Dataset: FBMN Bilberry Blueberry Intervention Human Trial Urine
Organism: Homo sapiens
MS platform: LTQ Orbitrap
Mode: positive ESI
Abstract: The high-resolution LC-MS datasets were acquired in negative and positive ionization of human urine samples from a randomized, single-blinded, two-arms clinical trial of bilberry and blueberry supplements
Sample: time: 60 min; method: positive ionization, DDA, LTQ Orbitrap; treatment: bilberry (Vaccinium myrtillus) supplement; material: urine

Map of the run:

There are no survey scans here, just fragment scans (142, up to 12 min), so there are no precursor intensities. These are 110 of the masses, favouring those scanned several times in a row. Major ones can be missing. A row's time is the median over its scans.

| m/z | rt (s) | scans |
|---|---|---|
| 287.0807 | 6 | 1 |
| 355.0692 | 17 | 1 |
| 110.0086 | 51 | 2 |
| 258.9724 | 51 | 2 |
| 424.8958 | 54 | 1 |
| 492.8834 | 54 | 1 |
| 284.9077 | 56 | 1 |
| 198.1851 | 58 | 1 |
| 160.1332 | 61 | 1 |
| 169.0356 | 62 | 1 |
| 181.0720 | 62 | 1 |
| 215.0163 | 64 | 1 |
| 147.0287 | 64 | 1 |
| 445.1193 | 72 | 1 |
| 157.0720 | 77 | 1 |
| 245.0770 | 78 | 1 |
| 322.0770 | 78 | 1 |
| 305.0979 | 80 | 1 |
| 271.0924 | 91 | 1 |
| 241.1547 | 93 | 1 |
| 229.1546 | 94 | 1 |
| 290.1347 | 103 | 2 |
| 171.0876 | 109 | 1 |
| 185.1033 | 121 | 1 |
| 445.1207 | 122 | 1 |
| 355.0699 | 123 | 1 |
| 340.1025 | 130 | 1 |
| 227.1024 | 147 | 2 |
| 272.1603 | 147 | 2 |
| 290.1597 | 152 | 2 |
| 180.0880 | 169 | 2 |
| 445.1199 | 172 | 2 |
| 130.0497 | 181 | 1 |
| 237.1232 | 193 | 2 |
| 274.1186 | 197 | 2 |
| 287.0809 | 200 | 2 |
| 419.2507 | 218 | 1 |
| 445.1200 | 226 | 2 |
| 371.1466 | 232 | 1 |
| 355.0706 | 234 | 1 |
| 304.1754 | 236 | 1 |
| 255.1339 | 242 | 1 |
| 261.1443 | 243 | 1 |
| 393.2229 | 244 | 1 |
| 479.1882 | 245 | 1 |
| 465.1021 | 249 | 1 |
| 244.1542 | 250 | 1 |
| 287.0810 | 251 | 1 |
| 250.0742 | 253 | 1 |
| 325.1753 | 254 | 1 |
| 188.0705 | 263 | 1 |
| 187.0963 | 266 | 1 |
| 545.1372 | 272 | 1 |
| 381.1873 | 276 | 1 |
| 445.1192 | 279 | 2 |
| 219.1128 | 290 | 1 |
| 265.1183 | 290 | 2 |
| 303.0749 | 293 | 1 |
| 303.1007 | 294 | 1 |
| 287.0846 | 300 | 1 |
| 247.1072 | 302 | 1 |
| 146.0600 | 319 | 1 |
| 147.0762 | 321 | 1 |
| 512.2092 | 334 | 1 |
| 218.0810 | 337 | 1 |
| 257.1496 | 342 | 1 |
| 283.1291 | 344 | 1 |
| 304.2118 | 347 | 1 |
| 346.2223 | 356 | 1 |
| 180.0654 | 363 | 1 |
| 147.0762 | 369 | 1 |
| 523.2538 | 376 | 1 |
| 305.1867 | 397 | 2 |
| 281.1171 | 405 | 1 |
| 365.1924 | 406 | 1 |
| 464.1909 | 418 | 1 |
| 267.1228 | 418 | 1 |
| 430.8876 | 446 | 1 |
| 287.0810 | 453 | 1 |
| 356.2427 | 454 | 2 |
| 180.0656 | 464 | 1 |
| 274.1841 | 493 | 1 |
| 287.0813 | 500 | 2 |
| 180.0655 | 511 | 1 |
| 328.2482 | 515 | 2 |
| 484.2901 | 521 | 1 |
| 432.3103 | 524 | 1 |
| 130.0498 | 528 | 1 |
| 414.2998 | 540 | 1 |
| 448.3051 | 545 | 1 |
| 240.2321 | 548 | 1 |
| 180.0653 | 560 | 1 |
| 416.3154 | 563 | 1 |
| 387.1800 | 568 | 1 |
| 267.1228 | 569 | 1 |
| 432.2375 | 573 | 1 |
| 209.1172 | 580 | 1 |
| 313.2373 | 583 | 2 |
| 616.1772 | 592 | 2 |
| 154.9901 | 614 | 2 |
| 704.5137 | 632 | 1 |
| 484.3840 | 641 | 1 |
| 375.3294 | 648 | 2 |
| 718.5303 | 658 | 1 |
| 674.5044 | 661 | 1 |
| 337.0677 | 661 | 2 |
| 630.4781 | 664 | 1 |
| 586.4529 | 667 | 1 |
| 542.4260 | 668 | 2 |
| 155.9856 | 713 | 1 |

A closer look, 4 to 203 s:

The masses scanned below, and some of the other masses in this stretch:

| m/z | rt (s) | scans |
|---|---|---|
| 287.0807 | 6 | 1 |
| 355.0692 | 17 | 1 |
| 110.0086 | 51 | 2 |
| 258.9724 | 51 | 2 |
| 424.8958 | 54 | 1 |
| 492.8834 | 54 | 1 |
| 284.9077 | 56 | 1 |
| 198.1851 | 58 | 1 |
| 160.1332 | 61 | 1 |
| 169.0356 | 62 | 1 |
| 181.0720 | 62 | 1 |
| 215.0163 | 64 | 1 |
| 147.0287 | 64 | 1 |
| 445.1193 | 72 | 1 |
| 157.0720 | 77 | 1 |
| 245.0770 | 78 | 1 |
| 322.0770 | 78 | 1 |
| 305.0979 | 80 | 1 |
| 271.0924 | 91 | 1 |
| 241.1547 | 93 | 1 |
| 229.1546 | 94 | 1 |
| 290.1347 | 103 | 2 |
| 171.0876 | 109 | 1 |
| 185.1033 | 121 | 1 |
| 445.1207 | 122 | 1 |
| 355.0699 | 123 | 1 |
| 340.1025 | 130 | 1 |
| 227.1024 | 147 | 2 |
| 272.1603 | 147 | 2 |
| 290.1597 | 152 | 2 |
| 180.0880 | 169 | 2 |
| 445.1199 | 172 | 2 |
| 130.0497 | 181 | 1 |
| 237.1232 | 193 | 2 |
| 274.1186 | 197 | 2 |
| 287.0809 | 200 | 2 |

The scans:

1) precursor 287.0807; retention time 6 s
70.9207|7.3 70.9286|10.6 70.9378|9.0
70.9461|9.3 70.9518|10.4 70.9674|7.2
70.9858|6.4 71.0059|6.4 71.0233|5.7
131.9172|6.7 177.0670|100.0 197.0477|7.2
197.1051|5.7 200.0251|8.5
Ion formula probably C9H21O6P2+. This scan alone may not settle the call. Confidence 0.72.
Annotated peaks: m/z 177.0670 C7H14O3P+; m/z 197.0477 C6H15O3P2+ loss of C3H6O3
Chance of each structure for C9H20O6P2 [M+H]+: CCC1(COP(C)(=O)OC)COP(C)(=O)OC1 24%; not listed 76%

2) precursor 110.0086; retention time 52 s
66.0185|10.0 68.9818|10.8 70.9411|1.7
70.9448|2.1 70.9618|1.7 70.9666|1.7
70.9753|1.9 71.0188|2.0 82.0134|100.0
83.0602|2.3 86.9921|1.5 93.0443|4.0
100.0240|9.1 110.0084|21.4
Reads as magnesium adduct ion (MgC3H4NO2+). Confidence 0.71.

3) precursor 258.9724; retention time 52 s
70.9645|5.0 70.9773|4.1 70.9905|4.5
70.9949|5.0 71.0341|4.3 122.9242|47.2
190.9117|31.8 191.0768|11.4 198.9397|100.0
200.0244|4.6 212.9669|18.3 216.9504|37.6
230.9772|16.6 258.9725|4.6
Reads as inorganic or metal-containing ion. Confidence 0.80.

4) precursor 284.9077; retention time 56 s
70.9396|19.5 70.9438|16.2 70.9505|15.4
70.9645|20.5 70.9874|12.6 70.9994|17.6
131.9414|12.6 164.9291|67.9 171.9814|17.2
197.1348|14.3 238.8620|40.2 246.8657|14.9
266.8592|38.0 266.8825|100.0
Reads as inorganic or metal-containing ion. Confidence 0.65.

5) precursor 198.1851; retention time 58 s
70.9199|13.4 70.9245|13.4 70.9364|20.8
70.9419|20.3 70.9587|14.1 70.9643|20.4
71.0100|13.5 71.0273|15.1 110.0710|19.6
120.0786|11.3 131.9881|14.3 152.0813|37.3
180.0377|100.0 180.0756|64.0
Ion formula probably C12H24NO+. Some main peaks are unassigned, so the spectrum may be mixed.

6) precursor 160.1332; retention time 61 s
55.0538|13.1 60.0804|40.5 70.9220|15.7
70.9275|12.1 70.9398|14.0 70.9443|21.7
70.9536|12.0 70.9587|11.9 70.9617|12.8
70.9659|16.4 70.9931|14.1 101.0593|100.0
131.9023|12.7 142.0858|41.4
Composition C8H18NO2+; not identified further. Some main peaks are unassigned, so the spectrum may be mixed.

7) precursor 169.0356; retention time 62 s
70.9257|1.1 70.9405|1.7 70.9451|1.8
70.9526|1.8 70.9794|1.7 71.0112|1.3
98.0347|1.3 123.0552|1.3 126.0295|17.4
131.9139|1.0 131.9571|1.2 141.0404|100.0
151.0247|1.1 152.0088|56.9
Likely Uric acid, O=c1[nH]c(=O)c2[nH]c(O)nc2[nH]1 (C5H4N4O3, [M+H]+). Confidence 0.87. Likely class: Imidazopyrimidines.
Annotated peaks: m/z 126.0295 C4H4N3O2+ loss of HNCO; m/z 141.0404 C4H5N4O2+ loss of CO
Chance of each structure for C5H4N4O3 [M+H]+: Uric acid, O=c1[nH]c(=O)c2[nH]c(O)nc2[nH]1 87%; 2,4-dihydro-1H-pyrazolo[4,3-d]pyrimidine-3,5,7-trione, O=c1[nH]c(=O)c2[nH][nH]c(=O)c2[nH]1 4%; not listed 9%

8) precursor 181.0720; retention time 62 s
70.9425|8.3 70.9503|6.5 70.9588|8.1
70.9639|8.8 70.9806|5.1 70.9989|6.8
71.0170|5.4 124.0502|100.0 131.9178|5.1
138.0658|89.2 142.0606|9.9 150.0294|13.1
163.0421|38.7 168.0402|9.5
Likely formula C7H8N4O2 ([M+H]+, ion C7H9N4O2+). This scan alone may not settle the call. Confidence 0.93.
Annotated peaks: m/z 124.0502 C5H6N3O+ loss of C2H3NO; m/z 138.0658 C6H8N3O+ loss of HNCO; m/z 142.0606 C5H8N3O2+ loss of C2HN; m/z 150.0294 C6H4N3O2+ loss of CH5N

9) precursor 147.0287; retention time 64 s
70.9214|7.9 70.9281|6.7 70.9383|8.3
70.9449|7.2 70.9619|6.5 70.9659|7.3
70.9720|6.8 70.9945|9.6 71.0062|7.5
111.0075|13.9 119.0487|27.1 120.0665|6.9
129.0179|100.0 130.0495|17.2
Likely formula C5H6O5 ([M+H]+, ion C5H7O5+). Confidence 0.93.
Annotated peaks: m/z 111.0075 C5H3O3+ loss of 2 H2O; m/z 129.0179 C5H5O4+ loss of H2O
Chance of each structure for C5H6O5 [M+H]+: Acetonedicarboxylic acid, O=C(O)CC(=O)CC(=O)O 32%; not listed 68%

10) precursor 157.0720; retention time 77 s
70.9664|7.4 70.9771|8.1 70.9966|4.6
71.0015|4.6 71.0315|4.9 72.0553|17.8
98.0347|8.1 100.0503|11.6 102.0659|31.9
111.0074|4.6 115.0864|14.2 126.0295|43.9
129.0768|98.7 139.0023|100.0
Likely formula C5H8N4O2 ([M+H]+, ion C5H9N4O2+). Confidence 0.95.
Annotated peaks: m/z 98.0347 C3H4N3O+ loss of C2H5NO; m/z 100.0503 C3H6N3O+ loss of C2H3NO; m/z 102.0659 C3H8N3O+ loss of C2HNO; m/z 126.0295 C4H4N3O2+ loss of CH5N; m/z 129.0768 C4H9N4O+ loss of CO

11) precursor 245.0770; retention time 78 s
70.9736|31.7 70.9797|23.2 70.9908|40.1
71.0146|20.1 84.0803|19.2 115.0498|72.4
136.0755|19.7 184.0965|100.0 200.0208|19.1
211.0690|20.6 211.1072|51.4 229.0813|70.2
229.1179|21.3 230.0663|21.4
Ion formula probably C9H13N2O6+. This scan alone may not settle the call. Some main peaks are unassigned, so the spectrum may be mixed.

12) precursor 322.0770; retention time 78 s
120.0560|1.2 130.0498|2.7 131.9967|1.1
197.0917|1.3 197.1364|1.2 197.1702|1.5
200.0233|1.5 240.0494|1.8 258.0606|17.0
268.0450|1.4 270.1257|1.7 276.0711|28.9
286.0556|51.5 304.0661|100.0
Likely formula C11H15NO10 ([M+H]+, ion C11H16NO10+). Confidence 0.96. Likely class: Carboxylic acids and derivatives.
Annotated peaks: m/z 258.0606 C10H12NO7+ loss of CH2O2 + H2O; m/z 276.0711 C10H14NO8+ loss of CH2O2; m/z 286.0556 C11H12NO8+ loss of 2 H2O; m/z 304.0661 C11H14NO9+ loss of H2O

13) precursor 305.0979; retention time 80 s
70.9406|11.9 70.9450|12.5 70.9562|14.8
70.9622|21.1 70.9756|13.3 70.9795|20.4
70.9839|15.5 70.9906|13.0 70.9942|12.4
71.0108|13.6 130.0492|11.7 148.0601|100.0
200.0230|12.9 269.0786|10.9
Ion formula probably C11H17N2O8+. Some main peaks are unassigned, so the spectrum may be mixed.

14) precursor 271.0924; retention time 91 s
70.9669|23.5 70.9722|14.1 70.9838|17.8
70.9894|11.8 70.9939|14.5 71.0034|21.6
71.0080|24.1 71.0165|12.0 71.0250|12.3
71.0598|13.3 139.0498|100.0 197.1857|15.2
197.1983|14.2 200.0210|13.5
Ion formula probably C11H15N2O6+. Some main peaks are unassigned, so the spectrum may be mixed.

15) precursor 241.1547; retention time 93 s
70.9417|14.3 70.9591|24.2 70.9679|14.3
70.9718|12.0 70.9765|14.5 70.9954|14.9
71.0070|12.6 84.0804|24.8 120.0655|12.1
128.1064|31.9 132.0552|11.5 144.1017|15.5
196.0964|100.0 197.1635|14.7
Ion formula probably C12H21N2O3+. Confidence 0.84.
Annotated peaks: m/z 84.0804 C5H10N+; m/z 120.0655 C4H10NO3+; m/z 128.1064 C7H14NO+; m/z 144.1017 C7H14NO2+ loss of C5H7NO; m/z 196.0964 C10H14NO3+ loss of C2H7N; m/z 197.1635 C11H21N2O+ loss of CO2

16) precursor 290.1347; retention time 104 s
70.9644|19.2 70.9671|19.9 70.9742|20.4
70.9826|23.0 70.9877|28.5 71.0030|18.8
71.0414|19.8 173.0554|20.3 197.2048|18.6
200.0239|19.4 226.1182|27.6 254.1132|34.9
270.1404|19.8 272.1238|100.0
Ion formula probably C11H20N3O6+. Some main peaks are unassigned, so the spectrum may be mixed.

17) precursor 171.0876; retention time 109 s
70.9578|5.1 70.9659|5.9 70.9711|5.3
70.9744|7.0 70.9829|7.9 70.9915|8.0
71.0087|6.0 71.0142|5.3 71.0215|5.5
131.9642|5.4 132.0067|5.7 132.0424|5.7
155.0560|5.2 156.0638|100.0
Composition C6H11N4O2+; not identified further. Confidence 0.97.
Annotated peaks: m/z 155.0560 C5H7N4O2+ loss of CH4; m/z 156.0638 C5H8N4O2+•

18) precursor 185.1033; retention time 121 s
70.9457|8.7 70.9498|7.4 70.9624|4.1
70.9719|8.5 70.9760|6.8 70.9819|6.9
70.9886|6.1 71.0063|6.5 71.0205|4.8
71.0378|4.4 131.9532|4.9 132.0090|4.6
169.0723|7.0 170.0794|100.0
Composition C7H13N4O2+; not identified further. This scan alone may not settle the call. Confidence 0.94.
Annotated peaks: m/z 169.0723 C6H9N4O2+ loss of CH4; m/z 170.0794 C6H10N4O2+•

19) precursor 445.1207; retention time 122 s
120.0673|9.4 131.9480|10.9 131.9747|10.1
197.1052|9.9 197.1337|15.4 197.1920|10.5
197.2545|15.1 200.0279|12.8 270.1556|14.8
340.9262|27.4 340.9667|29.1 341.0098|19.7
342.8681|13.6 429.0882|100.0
Reads as siloxane background ion. This scan alone may not settle the call. Confidence 0.93.

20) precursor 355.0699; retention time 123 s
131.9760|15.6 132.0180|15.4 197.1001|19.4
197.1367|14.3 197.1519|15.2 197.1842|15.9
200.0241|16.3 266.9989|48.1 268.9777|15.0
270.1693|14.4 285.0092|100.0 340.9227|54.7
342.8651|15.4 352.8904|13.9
Reads as siloxane background ion. This scan alone may not settle the call. Confidence 0.93.

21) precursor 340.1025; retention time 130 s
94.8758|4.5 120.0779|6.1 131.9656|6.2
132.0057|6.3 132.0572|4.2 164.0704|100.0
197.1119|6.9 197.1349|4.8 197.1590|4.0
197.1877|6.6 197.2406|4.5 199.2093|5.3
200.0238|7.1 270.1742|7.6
Ion formula probably C15H18NO8+. Confidence 0.60.
Annotated peaks: m/z 164.0704 C9H10NO2+

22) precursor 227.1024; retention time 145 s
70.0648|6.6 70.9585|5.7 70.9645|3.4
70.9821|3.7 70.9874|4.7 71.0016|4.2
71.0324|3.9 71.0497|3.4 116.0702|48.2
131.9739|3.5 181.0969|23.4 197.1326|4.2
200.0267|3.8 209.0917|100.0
Likely formula C10H14N2O4 ([M+H]+, ion C10H15N2O4+). Confidence 0.95. Likely class: Carboxylic acids and derivatives.
Annotated peaks: m/z 70.0648 C4H8N+; m/z 116.0702 C5H10NO2+; m/z 181.0969 C9H13N2O2+ loss of CH2O2; m/z 209.0917 C10H13N2O3+ loss of H2O

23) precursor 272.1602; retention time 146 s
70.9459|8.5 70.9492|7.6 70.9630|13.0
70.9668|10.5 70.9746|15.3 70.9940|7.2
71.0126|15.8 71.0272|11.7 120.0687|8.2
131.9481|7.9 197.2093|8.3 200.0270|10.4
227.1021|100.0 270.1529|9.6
Neutral losses: C2H7N to 227.1021.

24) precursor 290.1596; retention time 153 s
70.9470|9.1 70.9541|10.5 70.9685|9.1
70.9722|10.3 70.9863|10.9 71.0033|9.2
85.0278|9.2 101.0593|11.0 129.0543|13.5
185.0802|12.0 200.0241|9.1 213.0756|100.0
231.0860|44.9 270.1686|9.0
Composition C13H24NO6+; not identified further. Confidence 0.93.
Annotated peaks: m/z 85.0278 C4H5O2+; m/z 101.0593 C5H9O2+; m/z 129.0543 C6H9O3+; m/z 185.0802 C9H13O4+; m/z 213.0756 C10H13O5+; m/z 231.0860 C10H15O6+ loss of C3H9N

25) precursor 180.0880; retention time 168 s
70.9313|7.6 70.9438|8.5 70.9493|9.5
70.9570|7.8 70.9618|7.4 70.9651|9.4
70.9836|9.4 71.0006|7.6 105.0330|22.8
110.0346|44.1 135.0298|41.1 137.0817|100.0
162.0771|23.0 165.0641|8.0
[M+H]+ of C7H9N5O; best candidate, uncertain: CN(C)c1nc2nc[nH]c2c(=O)[nH]1. Confidence 0.56.
Annotated peaks: m/z 110.0346 C4H4N3O+ loss of C3H6N2; m/z 135.0298 C5H3N4O+ loss of C2H7N; m/z 137.0817 C6H9N4+ loss of HNCO; m/z 162.0771 C7H8N5+ loss of H2O
Chance of each structure for C7H9N5O [M+H]+: CN(C)c1nc2nc[nH]c2c(=O)[nH]1 56%; 6-(dimethylamino)-3,7-dihydropurin-2-one, CN(C)c1nc(=O)[nH]c2nc[nH]c12 4%; not listed 40%

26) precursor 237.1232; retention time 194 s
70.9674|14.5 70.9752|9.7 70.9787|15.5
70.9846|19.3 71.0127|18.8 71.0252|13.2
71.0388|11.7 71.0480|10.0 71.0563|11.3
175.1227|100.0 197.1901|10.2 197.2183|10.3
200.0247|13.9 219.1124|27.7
Ion formula probably C12H17N2O3+. Confidence 0.85.
Annotated peaks: m/z 71.0127 C3H3O2+; m/z 175.1227 C11H15N2+ loss of CH2O3; m/z 219.1124 C12H15N2O2+ loss of H2O

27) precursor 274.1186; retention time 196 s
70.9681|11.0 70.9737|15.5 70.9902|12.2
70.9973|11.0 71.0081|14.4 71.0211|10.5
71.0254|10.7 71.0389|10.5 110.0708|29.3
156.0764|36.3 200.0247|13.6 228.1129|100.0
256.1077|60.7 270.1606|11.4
[M+H]+ of C14H15N3O3; a weak lead is O=C(Cc1ccccc1)NC(Cc1cnc[nH]1)C(=O)O or something close to it. Confidence 0.69.
Annotated peaks: m/z 110.0708 C5H8N3+; m/z 156.0764 C6H10N3O2+; m/z 228.1129 C13H14N3O+ loss of CH2O2; m/z 256.1077 C14H14N3O2+ loss of H2O

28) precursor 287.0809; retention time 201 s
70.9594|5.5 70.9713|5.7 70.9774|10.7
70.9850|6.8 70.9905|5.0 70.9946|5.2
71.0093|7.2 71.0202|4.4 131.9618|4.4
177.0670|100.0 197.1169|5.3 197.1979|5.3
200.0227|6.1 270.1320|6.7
Ion formula probably C9H21O6P2+. This scan alone may not settle the call. Confidence 0.72.
Annotated peaks: m/z 177.0670 C7H14O3P+
Chance of each structure for C9H20O6P2 [M+H]+: CCC1(COP(C)(=O)OC)COP(C)(=O)OC1 24%; not listed 76%

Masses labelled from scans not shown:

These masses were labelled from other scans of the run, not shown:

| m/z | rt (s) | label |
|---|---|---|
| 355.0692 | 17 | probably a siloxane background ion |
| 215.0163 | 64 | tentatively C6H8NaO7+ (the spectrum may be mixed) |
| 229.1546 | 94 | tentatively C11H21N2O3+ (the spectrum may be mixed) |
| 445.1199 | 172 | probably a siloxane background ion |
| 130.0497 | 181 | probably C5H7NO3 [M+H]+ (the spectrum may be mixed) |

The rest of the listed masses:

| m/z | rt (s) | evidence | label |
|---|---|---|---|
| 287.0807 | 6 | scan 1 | tentatively C9H21O6P2+ |
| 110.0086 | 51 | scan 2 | probably a magnesium adduct ion |
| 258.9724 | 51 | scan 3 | probably an inorganic or metal-containing ion |
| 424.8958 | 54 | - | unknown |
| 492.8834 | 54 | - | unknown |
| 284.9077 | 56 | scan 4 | probably an inorganic or metal-containing ion |
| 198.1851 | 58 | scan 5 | tentatively C12H24NO+ (the spectrum may be mixed) |
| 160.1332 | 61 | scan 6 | probably C8H18NO2+ (the spectrum may be mixed) |
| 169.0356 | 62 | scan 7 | likely Uric acid, C5H4N4O3 [M+H]+ |
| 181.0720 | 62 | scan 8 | probably C7H8N4O2 [M+H]+ |
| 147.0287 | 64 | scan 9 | probably C5H6O5 [M+H]+ |
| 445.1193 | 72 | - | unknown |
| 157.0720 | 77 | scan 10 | probably C5H8N4O2 [M+H]+ |
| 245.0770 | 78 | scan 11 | tentatively C9H13N2O6+ (the spectrum may be mixed) |
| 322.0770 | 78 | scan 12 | probably C11H15NO10 [M+H]+ |
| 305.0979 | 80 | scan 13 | tentatively C11H17N2O8+ (the spectrum may be mixed) |
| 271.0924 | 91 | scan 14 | tentatively C11H15N2O6+ (the spectrum may be mixed) |
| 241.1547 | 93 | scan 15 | tentatively C12H21N2O3+ |
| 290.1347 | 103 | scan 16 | tentatively C11H20N3O6+ (the spectrum may be mixed) |
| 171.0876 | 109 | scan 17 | C6H11N4O2+ |
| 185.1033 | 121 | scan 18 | probably C7H13N4O2+ |
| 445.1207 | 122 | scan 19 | probably a siloxane background ion |
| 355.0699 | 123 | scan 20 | probably a siloxane background ion |
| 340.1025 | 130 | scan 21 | tentatively C15H18NO8+ |
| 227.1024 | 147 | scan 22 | probably C10H14N2O4 [M+H]+ |
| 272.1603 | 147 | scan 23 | unknown |
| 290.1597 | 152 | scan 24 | C13H24NO6+ |
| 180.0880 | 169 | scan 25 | tentatively CN(C)c1nc2nc[nH]c2c(=O)[nH]1, C7H9N5O [M+H]+ |
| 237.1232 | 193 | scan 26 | tentatively C12H17N2O3+ |
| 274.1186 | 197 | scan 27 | tentatively O=C(Cc1ccccc1)NC(Cc1cnc[nH]1)C(=O)O or an isomer, C14H15N3O3 [M+H]+ |
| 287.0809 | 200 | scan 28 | tentatively C9H21O6P2+ |